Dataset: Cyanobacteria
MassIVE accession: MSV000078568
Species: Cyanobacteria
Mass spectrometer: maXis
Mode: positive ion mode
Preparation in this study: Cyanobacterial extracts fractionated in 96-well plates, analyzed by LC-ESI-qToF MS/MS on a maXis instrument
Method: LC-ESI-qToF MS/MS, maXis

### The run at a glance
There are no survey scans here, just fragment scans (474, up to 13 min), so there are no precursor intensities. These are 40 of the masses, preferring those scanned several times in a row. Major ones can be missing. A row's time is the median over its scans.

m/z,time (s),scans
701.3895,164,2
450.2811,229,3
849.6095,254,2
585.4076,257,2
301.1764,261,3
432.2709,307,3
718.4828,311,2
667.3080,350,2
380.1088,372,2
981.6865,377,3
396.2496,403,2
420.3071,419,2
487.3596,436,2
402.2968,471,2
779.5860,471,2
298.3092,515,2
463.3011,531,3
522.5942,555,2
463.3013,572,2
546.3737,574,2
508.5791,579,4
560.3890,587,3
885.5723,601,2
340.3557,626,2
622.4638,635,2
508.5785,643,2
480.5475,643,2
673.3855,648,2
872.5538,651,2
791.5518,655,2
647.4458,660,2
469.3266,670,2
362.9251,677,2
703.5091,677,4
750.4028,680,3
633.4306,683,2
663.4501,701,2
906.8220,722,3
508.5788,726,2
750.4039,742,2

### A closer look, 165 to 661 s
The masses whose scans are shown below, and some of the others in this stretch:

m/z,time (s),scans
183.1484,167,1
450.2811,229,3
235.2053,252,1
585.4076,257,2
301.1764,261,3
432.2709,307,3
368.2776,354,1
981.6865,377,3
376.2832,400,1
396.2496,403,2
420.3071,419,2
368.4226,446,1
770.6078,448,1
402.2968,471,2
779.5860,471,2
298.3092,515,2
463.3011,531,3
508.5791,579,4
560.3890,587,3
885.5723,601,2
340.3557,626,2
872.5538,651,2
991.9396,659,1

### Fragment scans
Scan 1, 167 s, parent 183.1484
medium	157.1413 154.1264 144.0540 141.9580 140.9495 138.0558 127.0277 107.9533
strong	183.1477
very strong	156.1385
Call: Likely formula C10H18N2O ([M+H]+, ion C10H19N2O+). This scan alone may not settle the call. Estimated probability 0.91.
Peak formulas, by exact mass:
156.1385 C9H18NO+
183.1477 precursor

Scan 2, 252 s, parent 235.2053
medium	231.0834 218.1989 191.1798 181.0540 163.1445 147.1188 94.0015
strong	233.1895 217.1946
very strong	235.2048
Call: Best ion formula, uncertain: C16H27O+.

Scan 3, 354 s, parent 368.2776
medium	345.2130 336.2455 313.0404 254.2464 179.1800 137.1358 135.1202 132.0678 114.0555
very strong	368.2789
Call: Best ion formula, uncertain: C21H38NO4+.

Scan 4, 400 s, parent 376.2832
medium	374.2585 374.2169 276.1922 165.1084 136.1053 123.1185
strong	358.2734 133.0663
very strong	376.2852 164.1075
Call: Best ion formula, uncertain: C23H38NO3+.

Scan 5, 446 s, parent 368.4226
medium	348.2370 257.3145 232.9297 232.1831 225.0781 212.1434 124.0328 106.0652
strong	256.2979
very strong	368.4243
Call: Best ion formula, uncertain: C25H54N+. This scan alone may not settle the call.

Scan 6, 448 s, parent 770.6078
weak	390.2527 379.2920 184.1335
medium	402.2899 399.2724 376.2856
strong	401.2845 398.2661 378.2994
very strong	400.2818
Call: A weak lead: PC O-36:3, C44H85NO7P, [M]+. Estimated probability 0.58.
Peak formulas, by exact mass:
184.1335 C10H18NO2+
376.2856 C23H38NO3+
378.2994 C23H40NO3+

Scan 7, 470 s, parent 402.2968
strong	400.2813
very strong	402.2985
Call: Best ion formula, uncertain: C25H40NO3+. This scan alone may not settle the call.

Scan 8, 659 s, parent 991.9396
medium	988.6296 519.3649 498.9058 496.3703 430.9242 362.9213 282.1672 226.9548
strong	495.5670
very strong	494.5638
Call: Best ion formula, uncertain: C62H123N2O6+. This ion alone may not settle the call.

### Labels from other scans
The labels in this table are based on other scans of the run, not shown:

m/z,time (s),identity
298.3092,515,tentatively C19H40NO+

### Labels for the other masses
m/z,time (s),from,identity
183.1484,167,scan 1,probably C10H18N2O [M+H]+
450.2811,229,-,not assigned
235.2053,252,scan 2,tentatively C16H27O+
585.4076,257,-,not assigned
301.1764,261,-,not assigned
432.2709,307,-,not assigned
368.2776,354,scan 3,tentatively C21H38NO4+
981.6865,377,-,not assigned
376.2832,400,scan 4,tentatively C23H38NO3+
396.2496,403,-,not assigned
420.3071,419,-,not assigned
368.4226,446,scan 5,tentatively C25H54N+
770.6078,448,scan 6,"tentatively PC O-36:3, C44H85NO7P [M]+"
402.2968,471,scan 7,tentatively C25H40NO3+
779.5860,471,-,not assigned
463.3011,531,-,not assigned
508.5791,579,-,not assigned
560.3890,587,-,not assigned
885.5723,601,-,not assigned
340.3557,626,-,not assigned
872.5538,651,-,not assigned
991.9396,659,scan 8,tentatively C62H123N2O6+